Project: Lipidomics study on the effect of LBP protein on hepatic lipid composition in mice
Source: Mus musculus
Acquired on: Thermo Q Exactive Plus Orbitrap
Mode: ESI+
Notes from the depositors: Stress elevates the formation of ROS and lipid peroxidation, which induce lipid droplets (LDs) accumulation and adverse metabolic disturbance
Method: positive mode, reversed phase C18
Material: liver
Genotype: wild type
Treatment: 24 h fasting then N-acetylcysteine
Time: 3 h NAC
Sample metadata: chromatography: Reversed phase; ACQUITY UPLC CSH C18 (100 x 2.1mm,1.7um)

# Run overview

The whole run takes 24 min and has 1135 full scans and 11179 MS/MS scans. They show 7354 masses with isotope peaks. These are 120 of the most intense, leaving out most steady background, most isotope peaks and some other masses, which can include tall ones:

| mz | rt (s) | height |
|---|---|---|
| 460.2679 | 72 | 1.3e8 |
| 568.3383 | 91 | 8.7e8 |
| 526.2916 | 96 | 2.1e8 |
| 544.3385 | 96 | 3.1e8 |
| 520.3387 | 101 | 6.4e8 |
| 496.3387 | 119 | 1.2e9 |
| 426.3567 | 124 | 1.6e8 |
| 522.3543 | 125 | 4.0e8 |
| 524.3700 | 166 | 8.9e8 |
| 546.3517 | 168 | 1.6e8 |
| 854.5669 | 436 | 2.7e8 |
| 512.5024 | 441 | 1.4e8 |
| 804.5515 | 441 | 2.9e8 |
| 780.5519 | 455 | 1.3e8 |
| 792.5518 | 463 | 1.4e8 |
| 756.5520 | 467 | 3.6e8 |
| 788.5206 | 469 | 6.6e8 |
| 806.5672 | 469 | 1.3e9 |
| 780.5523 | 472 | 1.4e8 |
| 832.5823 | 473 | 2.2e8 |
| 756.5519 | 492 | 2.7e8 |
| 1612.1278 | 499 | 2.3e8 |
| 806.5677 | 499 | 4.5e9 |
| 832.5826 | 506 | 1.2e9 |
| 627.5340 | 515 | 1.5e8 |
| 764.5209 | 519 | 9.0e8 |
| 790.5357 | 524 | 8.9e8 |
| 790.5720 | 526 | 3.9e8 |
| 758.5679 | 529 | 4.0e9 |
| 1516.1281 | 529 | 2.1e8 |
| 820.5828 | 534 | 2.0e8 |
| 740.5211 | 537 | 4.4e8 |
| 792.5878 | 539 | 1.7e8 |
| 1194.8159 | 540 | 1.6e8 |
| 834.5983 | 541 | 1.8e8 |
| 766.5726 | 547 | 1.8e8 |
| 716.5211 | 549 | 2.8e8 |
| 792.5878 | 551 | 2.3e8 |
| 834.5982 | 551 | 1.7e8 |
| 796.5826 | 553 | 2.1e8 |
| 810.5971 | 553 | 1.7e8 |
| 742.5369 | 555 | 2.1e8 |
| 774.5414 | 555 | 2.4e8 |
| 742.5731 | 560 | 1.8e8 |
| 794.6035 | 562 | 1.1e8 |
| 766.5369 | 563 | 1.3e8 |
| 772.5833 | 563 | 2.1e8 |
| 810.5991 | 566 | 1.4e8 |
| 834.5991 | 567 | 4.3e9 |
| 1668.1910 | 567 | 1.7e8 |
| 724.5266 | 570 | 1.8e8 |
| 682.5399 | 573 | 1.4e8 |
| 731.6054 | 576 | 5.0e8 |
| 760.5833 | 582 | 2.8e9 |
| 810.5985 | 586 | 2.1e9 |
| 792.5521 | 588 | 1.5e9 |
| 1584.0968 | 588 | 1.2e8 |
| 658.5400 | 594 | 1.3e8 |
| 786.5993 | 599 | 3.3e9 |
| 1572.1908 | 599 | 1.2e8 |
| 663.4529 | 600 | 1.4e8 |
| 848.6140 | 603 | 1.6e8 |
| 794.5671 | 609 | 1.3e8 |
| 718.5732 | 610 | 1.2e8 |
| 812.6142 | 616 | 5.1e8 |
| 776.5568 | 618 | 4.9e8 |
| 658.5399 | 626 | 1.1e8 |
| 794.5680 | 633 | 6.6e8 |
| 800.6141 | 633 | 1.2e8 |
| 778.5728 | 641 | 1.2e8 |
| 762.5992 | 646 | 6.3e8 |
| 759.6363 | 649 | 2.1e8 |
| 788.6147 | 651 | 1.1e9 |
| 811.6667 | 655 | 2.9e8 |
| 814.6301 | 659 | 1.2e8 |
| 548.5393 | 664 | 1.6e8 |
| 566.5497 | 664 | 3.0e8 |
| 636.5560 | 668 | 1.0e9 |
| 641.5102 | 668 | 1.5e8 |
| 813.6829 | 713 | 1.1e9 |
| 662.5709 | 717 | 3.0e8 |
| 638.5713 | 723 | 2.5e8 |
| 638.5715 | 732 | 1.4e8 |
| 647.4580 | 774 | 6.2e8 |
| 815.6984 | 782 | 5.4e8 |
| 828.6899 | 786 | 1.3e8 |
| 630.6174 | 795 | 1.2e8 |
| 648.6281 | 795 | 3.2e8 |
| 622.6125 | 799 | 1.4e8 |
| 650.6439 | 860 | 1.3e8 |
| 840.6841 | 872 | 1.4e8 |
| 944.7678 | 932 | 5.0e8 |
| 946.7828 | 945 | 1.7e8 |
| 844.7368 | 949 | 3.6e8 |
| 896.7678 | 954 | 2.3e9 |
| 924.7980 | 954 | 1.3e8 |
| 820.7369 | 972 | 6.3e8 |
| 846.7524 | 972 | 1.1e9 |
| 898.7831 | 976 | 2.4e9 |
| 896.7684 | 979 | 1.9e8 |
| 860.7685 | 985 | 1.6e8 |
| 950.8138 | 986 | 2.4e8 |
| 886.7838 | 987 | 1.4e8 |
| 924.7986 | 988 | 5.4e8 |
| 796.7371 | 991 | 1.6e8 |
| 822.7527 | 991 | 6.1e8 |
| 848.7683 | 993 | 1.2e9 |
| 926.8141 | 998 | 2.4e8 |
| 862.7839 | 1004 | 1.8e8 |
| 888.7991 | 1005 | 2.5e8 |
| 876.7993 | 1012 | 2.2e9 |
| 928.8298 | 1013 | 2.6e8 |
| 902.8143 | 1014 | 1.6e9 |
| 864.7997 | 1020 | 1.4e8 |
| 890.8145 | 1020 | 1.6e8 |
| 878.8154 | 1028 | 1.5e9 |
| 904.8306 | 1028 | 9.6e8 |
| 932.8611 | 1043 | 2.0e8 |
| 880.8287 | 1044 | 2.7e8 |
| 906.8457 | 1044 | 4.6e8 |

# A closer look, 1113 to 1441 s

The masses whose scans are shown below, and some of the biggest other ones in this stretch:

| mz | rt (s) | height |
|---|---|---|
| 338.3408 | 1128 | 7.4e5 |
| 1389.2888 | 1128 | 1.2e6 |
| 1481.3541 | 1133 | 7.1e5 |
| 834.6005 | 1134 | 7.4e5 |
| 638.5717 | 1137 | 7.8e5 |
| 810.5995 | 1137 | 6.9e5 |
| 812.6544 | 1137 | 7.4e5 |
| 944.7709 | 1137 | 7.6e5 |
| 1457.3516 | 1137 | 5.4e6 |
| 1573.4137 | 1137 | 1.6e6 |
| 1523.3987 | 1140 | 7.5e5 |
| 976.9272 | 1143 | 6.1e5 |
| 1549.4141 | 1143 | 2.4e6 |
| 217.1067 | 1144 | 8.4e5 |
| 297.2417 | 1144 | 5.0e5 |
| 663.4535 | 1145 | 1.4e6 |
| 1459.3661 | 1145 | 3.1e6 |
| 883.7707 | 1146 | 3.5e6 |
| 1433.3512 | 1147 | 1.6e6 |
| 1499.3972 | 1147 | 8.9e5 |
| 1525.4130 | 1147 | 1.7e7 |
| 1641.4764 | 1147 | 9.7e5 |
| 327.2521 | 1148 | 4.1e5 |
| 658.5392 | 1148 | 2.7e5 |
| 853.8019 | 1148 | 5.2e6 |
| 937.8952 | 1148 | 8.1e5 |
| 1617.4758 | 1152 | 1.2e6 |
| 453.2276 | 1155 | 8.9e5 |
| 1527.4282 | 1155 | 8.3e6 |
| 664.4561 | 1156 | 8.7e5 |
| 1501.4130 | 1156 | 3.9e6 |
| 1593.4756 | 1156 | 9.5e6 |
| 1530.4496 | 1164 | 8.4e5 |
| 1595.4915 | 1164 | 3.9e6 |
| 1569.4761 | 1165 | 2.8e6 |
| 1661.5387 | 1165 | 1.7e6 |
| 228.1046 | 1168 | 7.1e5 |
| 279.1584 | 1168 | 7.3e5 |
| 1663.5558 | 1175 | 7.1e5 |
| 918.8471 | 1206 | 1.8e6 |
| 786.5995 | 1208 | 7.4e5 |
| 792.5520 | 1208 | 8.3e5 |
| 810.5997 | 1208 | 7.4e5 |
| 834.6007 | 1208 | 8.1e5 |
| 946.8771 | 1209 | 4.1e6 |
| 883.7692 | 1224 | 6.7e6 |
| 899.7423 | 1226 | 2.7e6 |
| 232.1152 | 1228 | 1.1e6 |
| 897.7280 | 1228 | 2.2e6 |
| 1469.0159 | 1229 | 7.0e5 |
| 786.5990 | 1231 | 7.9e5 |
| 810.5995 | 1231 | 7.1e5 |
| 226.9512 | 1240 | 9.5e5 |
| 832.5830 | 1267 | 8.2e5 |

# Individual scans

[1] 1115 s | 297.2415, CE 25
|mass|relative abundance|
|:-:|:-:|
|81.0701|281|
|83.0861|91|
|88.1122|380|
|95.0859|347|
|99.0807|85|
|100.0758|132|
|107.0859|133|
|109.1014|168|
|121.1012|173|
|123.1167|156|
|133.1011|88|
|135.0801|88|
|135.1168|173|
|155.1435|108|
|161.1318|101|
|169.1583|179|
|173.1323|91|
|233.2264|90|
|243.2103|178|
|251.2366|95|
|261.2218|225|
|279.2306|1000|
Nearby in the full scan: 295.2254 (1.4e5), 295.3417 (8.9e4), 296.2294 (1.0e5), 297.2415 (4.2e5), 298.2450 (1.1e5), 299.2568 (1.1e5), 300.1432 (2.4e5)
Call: Ion formula C18H33O3+; adduct and structure open.
Peaks: 81.0701 C6H9+ | 83.0861 C6H11+ | 95.0859 C7H11+ | 99.0807 C6H11O+ | 107.0859 C8H11+ | 109.1014 C8H13+ | 121.1012 C9H13+ | 123.1167 C9H15+ | 133.1011 C10H13+ | 135.0801 C9H11O+ | 135.1168 C10H15+ | 155.1435 C10H19O+ | 161.1318 C12H17+ | 169.1583 C11H21O+ | 233.2264 C17H29+ (CH2O2 + H2O lost) | 243.2103 C18H27+ (3 H2O lost) | 251.2366 C17H31O+ (CH2O2 lost) | 261.2218 C18H29O+ (2 H2O lost)

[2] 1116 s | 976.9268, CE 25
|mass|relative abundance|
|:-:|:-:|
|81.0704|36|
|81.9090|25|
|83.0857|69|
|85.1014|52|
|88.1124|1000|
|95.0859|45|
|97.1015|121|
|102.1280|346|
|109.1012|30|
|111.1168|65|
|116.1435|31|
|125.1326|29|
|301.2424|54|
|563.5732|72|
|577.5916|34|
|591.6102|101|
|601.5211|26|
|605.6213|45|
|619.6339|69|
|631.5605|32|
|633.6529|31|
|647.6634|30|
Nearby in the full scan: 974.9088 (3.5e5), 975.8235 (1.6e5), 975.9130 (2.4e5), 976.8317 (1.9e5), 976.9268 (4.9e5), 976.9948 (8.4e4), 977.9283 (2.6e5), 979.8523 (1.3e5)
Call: Tentative composition C62H122NO6+. This spectrum alone may not be enough to confirm it.
Peaks: 83.0857 C6H11+ | 85.1014 C6H13+ | 95.0859 C7H11+ | 97.1015 C7H13+ | 111.1168 C8H15+ | 591.6102 C40H79O2+

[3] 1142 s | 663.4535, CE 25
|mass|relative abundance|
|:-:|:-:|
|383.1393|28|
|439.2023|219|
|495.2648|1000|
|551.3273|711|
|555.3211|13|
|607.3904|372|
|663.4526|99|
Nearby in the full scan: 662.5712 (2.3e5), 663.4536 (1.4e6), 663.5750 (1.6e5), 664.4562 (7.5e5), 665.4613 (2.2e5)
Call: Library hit: Tris(2,4-di-tert-butylphenyl)phosphate; C42H63O4P; [M+H]+; CC(C)(C)c1ccc(OP(=O)(Oc2ccc(C(C)(C)C)cc2C(C)(C)C)Oc2ccc(C(C)(C)C)cc2C(C)(C)C)c(C(C)(C)C)c1. (Organic acids and derivatives > Organic phosphoric acids and derivatives).
Peaks: 439.2023 C26H32O4P+ | 495.2648 C30H40O4P+ | 551.3273 C34H48O4P+ | 607.3904 C38H56O4P+ (C4H8 lost) | 663.4526 precursor

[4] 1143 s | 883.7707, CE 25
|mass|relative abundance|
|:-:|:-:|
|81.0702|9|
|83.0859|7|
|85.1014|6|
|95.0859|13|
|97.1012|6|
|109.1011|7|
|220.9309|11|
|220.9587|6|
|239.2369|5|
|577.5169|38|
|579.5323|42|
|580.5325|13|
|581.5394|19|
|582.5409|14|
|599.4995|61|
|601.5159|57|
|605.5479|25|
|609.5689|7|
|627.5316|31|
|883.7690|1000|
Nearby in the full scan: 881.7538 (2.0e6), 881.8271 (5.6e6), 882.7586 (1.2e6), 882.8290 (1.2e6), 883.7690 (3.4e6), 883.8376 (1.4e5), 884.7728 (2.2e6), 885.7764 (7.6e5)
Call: Likely formula C55H104O6 ([M+Na]+, ion C55H104NaO6+). Likely class: Glycerolipids.
Peaks: 81.0702 C6H9+ | 83.0859 C6H11+ | 85.1014 C6H13+ | 95.0859 C7H11+ | 97.1012 C7H13+ | 109.1011 C8H13+ | 239.2369 C16H31O+ | 577.5169 C35H70NaO4+ | 579.5323 C35H72NaO4+ | 599.4995 C37H68NaO4+ | 601.5159 C37H70NaO4+ | 605.5479 C37H74NaO4+ | 627.5316 C39H72NaO4+ | 883.7690 precursor

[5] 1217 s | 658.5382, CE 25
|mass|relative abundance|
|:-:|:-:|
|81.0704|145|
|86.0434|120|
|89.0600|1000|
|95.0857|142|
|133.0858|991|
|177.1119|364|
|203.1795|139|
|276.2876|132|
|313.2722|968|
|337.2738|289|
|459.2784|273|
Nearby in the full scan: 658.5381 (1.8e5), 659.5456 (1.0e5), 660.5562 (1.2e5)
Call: Ion formula C39H73NNaO5+; adduct and structure open. This ion alone may not settle the call.
Peaks: 81.0704 C6H9+ | 95.0857 C7H11+ | 203.1795 C15H23+ | 337.2738 C21H37O3+

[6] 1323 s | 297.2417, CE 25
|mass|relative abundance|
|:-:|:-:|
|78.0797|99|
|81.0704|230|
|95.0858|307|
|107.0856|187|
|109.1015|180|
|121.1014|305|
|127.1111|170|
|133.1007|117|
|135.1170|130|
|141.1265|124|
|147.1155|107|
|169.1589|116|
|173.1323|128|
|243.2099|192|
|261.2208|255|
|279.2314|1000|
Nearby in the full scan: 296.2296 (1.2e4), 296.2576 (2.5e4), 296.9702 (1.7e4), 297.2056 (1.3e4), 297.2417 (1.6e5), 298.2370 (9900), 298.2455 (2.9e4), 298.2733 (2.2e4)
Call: Ion formula C18H33O3+; adduct and structure open.
Peaks: 81.0704 C6H9+ | 95.0858 C7H11+ | 107.0856 C8H11+ | 109.1015 C8H13+ | 121.1014 C9H13+ | 127.1111 C8H15O+ | 133.1007 C10H13+ | 135.1170 C10H15+ | 169.1589 C11H21O+ | 261.2208 C18H29O+ (2 H2O lost) | 279.2314 C18H31O2+ (H2O lost)

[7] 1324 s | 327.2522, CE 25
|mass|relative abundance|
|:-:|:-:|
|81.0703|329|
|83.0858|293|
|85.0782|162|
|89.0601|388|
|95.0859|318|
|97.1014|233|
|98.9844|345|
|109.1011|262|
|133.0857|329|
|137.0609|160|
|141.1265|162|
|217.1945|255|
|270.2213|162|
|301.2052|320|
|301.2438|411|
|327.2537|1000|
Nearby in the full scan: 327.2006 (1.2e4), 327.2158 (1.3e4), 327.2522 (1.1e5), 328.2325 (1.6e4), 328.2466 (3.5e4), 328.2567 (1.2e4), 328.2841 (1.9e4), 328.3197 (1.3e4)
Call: Tentative composition C19H35O4+.
Peaks: 81.0703 C6H9+ | 83.0858 C6H11+ | 95.0859 C7H11+ | 97.1014 C7H13+ | 109.1011 C8H13+ | 137.0609 C8H9O2+ | 217.1945 C16H25+ | 327.2537 precursor

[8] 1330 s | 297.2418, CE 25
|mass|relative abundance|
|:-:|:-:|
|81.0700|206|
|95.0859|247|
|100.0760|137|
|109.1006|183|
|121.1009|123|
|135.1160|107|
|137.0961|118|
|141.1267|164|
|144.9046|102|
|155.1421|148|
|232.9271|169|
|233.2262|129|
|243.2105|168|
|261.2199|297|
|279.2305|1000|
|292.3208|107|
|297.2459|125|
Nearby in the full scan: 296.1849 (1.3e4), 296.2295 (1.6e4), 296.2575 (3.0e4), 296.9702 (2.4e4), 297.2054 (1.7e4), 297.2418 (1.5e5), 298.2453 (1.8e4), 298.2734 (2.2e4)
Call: Ion formula C18H33O3+; adduct and structure open. A better scan would help confirm this.

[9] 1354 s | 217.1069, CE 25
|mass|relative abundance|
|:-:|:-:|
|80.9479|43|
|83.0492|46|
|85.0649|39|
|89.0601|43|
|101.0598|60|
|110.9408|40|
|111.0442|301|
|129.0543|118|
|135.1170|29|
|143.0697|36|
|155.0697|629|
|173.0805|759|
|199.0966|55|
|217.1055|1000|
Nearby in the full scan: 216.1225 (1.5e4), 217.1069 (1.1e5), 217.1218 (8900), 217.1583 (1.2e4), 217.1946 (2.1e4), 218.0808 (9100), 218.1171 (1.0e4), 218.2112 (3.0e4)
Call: By mass alone: 111.0442 C6H7O2+, 101.0598 C5H9O2+, 89.0601 C4H9O2+, 85.0649 C5H9O+, 83.0492 C5H7O+.

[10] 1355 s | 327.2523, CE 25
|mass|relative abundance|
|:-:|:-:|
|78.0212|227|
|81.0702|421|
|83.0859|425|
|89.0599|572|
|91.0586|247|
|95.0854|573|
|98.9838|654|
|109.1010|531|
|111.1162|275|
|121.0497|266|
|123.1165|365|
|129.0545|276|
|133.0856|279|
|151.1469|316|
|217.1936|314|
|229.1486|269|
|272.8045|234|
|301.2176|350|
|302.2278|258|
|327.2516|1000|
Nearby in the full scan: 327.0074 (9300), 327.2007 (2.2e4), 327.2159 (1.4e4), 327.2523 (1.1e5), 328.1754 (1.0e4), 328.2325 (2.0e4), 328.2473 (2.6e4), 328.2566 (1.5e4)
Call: Ion formula C19H35O4+; adduct and structure open. A better scan would help confirm this.
Peaks: 81.0702 C6H9+ | 83.0859 C6H11+ | 95.0854 C7H11+ | 109.1010 C8H13+ | 111.1162 C8H15+ | 121.0497 C4H9O4+ | 123.1165 C9H15+ | 129.0545 C6H9O3+ | 327.2516 precursor

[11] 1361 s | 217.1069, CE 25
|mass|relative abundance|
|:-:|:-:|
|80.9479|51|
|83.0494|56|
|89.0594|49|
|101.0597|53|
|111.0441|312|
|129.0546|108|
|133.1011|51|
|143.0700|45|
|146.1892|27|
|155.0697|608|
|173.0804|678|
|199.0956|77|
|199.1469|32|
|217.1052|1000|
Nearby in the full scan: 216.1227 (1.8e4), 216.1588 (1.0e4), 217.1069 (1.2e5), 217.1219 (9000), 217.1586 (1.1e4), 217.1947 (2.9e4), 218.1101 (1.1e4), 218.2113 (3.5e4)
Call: By mass alone: 111.0441 C6H7O2+, 101.0597 C5H9O2+, 89.0594 C4H9O2+, 83.0494 C5H7O+.

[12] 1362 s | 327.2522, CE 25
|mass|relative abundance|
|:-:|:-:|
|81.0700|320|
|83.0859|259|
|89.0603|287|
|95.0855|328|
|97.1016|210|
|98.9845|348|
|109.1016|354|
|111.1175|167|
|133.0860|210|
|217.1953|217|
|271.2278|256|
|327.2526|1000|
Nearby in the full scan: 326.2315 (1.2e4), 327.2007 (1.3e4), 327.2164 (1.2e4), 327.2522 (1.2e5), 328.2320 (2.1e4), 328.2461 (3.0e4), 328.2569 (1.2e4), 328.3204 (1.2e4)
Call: Tentative composition C19H35O4+.
Peaks: 81.0700 C6H9+ | 83.0859 C6H11+ | 95.0855 C7H11+ | 97.1016 C7H13+ | 109.1016 C8H13+ | 111.1175 C8H15+ | 217.1953 C16H25+ | 271.2278 C16H31O3+ (C3H4O lost) | 327.2526 precursor

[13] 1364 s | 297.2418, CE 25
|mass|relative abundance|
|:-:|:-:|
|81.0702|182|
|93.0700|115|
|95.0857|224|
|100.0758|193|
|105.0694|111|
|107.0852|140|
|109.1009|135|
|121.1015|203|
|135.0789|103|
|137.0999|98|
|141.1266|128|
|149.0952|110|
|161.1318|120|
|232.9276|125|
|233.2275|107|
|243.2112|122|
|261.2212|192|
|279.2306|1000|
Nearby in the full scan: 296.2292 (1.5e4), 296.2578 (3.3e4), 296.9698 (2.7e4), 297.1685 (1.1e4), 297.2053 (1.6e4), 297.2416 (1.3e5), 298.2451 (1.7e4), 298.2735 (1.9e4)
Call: Ion formula C18H33O3+; adduct and structure open.

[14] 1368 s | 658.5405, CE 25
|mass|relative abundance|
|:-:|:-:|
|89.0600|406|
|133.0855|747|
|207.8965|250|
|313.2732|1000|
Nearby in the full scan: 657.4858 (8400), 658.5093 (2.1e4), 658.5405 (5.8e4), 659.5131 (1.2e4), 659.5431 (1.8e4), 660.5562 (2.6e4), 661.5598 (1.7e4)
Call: Likely formula C41H68O5 ([M+NH4]+, ion C41H72NO5+). Likely class: Glycerolipids. A better scan would help confirm this.
Peaks: 313.2732 C19H37O3+

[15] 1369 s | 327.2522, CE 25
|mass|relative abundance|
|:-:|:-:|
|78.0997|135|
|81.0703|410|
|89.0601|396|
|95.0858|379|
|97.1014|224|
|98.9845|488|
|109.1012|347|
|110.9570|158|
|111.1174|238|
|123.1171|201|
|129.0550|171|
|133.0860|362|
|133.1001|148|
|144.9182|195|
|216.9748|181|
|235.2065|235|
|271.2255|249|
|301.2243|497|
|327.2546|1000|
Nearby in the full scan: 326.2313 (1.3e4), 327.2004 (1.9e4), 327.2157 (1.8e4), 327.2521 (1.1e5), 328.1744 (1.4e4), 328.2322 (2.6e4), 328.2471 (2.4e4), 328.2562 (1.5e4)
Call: Tentative composition C19H35O4+.
Peaks: 81.0703 C6H9+ | 95.0858 C7H11+ | 97.1014 C7H13+ | 109.1012 C8H13+ | 111.1174 C8H15+ | 123.1171 C9H15+ | 129.0550 C6H9O3+ | 235.2065 C16H27O+ (C3H8O3 lost) | 327.2546 precursor

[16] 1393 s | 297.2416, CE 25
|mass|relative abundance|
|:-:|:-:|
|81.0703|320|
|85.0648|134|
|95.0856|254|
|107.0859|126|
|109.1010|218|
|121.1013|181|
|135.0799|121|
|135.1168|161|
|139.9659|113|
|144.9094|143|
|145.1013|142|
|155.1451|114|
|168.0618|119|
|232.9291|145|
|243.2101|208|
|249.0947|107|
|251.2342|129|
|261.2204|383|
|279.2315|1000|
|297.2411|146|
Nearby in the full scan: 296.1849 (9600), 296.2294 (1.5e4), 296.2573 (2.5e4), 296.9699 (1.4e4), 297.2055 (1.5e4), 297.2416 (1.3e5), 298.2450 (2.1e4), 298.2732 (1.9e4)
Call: Ion formula C18H33O3+; adduct and structure open.
Peaks: 81.0703 C6H9+ | 85.0648 C5H9O+ | 95.0856 C7H11+ | 107.0859 C8H11+ | 109.1010 C8H13+ | 121.1013 C9H13+ | 135.0799 C9H11O+ | 135.1168 C10H15+ | 145.1013 C11H13+ | 243.2101 C18H27+ (3 H2O lost) | 279.2315 C18H31O2+ (H2O lost) | 297.2411 precursor

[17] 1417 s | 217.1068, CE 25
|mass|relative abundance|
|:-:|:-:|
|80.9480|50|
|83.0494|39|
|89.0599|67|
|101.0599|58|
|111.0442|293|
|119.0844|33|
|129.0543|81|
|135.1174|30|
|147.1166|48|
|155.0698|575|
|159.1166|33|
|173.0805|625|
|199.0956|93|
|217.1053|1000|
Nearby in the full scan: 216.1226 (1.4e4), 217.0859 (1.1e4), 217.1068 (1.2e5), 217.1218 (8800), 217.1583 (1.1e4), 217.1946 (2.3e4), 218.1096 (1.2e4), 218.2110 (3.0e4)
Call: By mass alone: 147.1166 C11H15+, 111.0442 C6H7O2+, 101.0599 C5H9O2+, 89.0599 C4H9O2+, 83.0494 C5H7O+.

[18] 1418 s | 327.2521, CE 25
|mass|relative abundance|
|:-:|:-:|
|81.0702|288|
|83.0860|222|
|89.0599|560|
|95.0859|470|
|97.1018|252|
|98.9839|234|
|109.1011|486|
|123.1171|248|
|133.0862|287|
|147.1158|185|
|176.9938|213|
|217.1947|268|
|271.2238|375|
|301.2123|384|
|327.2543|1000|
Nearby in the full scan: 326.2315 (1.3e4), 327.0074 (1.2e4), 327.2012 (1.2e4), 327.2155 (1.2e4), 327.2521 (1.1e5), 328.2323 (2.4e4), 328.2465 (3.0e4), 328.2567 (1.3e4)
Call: Tentative composition C19H35O4+.
Peaks: 81.0702 C6H9+ | 83.0860 C6H11+ | 95.0859 C7H11+ | 97.1018 C7H13+ | 109.1011 C8H13+ | 123.1171 C9H15+ | 217.1947 C16H25+ | 327.2543 precursor

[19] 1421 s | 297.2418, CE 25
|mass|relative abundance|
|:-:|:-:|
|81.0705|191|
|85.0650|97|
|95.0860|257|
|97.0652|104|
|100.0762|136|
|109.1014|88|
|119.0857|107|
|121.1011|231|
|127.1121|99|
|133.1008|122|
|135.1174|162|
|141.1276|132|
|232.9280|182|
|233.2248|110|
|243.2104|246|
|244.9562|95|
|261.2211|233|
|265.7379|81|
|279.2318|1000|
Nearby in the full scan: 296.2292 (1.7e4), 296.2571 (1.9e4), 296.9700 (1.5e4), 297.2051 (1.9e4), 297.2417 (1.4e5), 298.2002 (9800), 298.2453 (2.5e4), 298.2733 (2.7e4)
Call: Ion formula C18H33O3+; adduct and structure open.
Peaks: 81.0705 C6H9+ | 85.0650 C5H9O+ | 95.0860 C7H11+ | 97.0652 C6H9O+ | 109.1014 C8H13+ | 119.0857 C9H11+ | 121.1011 C9H13+ | 127.1121 C8H15O+ | 133.1008 C10H13+ | 135.1174 C10H15+ | 141.1276 C9H17O+ | 243.2104 C18H27+ (3 H2O lost) | 261.2211 C18H29O+ (2 H2O lost) | 279.2318 C18H31O2+ (H2O lost)

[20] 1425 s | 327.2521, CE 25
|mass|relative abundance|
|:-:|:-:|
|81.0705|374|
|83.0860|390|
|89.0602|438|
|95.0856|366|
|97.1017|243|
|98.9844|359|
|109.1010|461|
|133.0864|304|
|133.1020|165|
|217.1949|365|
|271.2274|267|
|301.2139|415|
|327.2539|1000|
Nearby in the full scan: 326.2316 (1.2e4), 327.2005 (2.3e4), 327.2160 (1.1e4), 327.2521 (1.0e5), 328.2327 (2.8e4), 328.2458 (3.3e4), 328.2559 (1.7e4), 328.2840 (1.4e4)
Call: Tentative composition C19H35O4+.
Peaks: 81.0705 C6H9+ | 83.0860 C6H11+ | 95.0856 C7H11+ | 97.1017 C7H13+ | 109.1010 C8H13+ | 133.1020 C10H13+ | 217.1949 C16H25+ | 271.2274 C16H31O3+ (C3H4O lost) | 327.2539 precursor

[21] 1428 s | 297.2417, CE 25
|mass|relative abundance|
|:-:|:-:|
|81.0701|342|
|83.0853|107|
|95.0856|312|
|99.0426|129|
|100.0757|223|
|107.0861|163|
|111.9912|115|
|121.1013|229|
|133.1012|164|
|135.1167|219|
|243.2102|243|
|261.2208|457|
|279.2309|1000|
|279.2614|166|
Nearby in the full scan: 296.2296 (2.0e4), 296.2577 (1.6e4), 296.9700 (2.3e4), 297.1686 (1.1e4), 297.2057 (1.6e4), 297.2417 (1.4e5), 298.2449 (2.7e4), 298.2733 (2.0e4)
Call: Ion formula C18H33O3+; adduct and structure open.
Peaks: 81.0701 C6H9+ | 83.0853 C6H11+ | 95.0856 C7H11+ | 107.0861 C8H11+ | 121.1013 C9H13+ | 133.1012 C10H13+ | 135.1167 C10H15+ | 243.2102 C18H27+ (3 H2O lost) | 261.2208 C18H29O+ (2 H2O lost)

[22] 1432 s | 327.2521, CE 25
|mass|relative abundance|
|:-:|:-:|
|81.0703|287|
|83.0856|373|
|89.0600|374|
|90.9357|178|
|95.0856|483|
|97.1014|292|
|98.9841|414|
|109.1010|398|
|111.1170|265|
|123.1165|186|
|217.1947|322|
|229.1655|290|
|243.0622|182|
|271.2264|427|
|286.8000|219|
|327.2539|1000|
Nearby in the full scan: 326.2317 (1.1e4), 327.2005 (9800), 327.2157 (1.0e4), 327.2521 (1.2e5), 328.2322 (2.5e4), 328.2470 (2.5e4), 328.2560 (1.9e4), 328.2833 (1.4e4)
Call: Tentative composition C19H35O4+.
Peaks: 81.0703 C6H9+ | 83.0856 C6H11+ | 95.0856 C7H11+ | 97.1014 C7H13+ | 109.1010 C8H13+ | 111.1170 C8H15+ | 123.1165 C9H15+ | 217.1947 C16H25+ | 271.2264 C16H31O3+ (C3H4O lost) | 327.2539 precursor

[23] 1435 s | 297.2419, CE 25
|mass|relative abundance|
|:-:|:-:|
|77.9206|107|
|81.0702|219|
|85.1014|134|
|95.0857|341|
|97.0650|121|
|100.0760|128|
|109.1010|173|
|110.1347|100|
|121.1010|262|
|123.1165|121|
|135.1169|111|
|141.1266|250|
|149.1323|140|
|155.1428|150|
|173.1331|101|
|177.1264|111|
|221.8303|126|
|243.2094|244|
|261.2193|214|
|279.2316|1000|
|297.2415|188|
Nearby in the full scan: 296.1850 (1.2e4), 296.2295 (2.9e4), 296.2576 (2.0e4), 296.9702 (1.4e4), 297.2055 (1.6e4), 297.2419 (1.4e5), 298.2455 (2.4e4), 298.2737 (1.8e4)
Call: Ion formula C18H33O3+; adduct and structure open.
Peaks: 81.0702 C6H9+ | 85.1014 C6H13+ | 95.0857 C7H11+ | 97.0650 C6H9O+ | 109.1010 C8H13+ | 121.1010 C9H13+ | 123.1165 C9H15+ | 135.1169 C10H15+ | 149.1323 C11H17+ | 155.1428 C10H19O+ | 279.2316 C18H31O2+ (H2O lost) | 297.2415 precursor

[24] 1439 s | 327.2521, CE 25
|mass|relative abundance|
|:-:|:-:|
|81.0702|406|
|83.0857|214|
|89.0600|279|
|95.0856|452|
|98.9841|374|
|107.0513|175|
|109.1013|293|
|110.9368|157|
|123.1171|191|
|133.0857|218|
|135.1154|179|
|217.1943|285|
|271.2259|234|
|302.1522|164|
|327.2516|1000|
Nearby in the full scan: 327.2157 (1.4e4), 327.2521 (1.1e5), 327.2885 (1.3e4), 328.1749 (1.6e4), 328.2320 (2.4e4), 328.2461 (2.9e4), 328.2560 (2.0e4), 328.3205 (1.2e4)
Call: Tentative composition C19H35O4+.
Peaks: 81.0702 C6H9+ | 83.0857 C6H11+ | 95.0856 C7H11+ | 109.1013 C8H13+ | 123.1171 C9H15+ | 327.2516 precursor

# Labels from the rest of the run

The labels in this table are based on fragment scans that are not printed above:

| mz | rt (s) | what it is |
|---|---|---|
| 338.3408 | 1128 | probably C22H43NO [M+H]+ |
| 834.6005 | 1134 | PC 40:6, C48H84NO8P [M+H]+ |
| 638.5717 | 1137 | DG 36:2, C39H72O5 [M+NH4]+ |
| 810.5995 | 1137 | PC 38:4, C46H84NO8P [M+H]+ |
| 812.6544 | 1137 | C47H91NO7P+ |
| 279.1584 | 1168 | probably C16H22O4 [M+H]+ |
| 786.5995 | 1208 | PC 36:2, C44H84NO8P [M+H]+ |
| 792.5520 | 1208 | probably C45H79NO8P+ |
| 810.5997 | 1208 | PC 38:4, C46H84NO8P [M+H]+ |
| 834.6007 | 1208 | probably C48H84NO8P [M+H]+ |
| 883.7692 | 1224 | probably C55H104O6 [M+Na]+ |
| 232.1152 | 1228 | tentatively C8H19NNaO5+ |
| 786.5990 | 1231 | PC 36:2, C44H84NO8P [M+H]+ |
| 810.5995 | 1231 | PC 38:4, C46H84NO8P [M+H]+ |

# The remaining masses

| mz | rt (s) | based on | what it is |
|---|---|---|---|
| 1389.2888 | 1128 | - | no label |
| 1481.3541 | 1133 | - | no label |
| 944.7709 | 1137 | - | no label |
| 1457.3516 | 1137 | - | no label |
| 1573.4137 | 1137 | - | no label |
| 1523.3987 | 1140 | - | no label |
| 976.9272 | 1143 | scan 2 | tentatively C62H122NO6+ |
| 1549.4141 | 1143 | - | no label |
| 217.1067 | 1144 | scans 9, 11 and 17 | no label |
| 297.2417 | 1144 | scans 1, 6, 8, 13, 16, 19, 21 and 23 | C18H33O3+ |
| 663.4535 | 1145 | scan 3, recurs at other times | putatively Tris(2,4-di-tert-butylphenyl)phosphate, C42H63O4P [M+H]+, usually a lab contaminant (perhaps background, or a peak's tail) |
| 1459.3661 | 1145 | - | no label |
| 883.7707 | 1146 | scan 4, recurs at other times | probably C55H104O6 [M+Na]+ (perhaps background, or a peak's tail) |
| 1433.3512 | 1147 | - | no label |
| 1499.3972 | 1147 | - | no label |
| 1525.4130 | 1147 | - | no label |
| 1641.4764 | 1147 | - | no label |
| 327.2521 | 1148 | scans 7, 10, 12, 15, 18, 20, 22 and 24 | tentatively C19H35O4+ |
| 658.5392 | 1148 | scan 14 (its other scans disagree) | probably C41H68O5 [M+NH4]+ |
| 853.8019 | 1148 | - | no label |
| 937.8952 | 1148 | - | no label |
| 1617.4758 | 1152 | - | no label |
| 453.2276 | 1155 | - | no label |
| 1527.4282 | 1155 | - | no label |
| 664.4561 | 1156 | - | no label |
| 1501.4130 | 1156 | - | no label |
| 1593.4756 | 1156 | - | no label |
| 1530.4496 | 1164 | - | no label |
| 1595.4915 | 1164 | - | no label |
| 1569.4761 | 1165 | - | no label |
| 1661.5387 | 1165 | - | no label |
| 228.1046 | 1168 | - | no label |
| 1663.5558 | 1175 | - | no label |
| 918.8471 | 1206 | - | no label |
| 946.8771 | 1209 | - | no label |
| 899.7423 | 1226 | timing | probably [M+K]+ of the molecule that gives 883.7692 (C55H104O6) |
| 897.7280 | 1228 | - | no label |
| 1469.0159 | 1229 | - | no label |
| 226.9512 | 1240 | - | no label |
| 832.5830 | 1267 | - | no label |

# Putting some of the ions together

- At 1224 s, 2 masses probably come from one molecule, C55H104O6: 883.7692 [M+Na]+ and 899.7423 [M+K]+.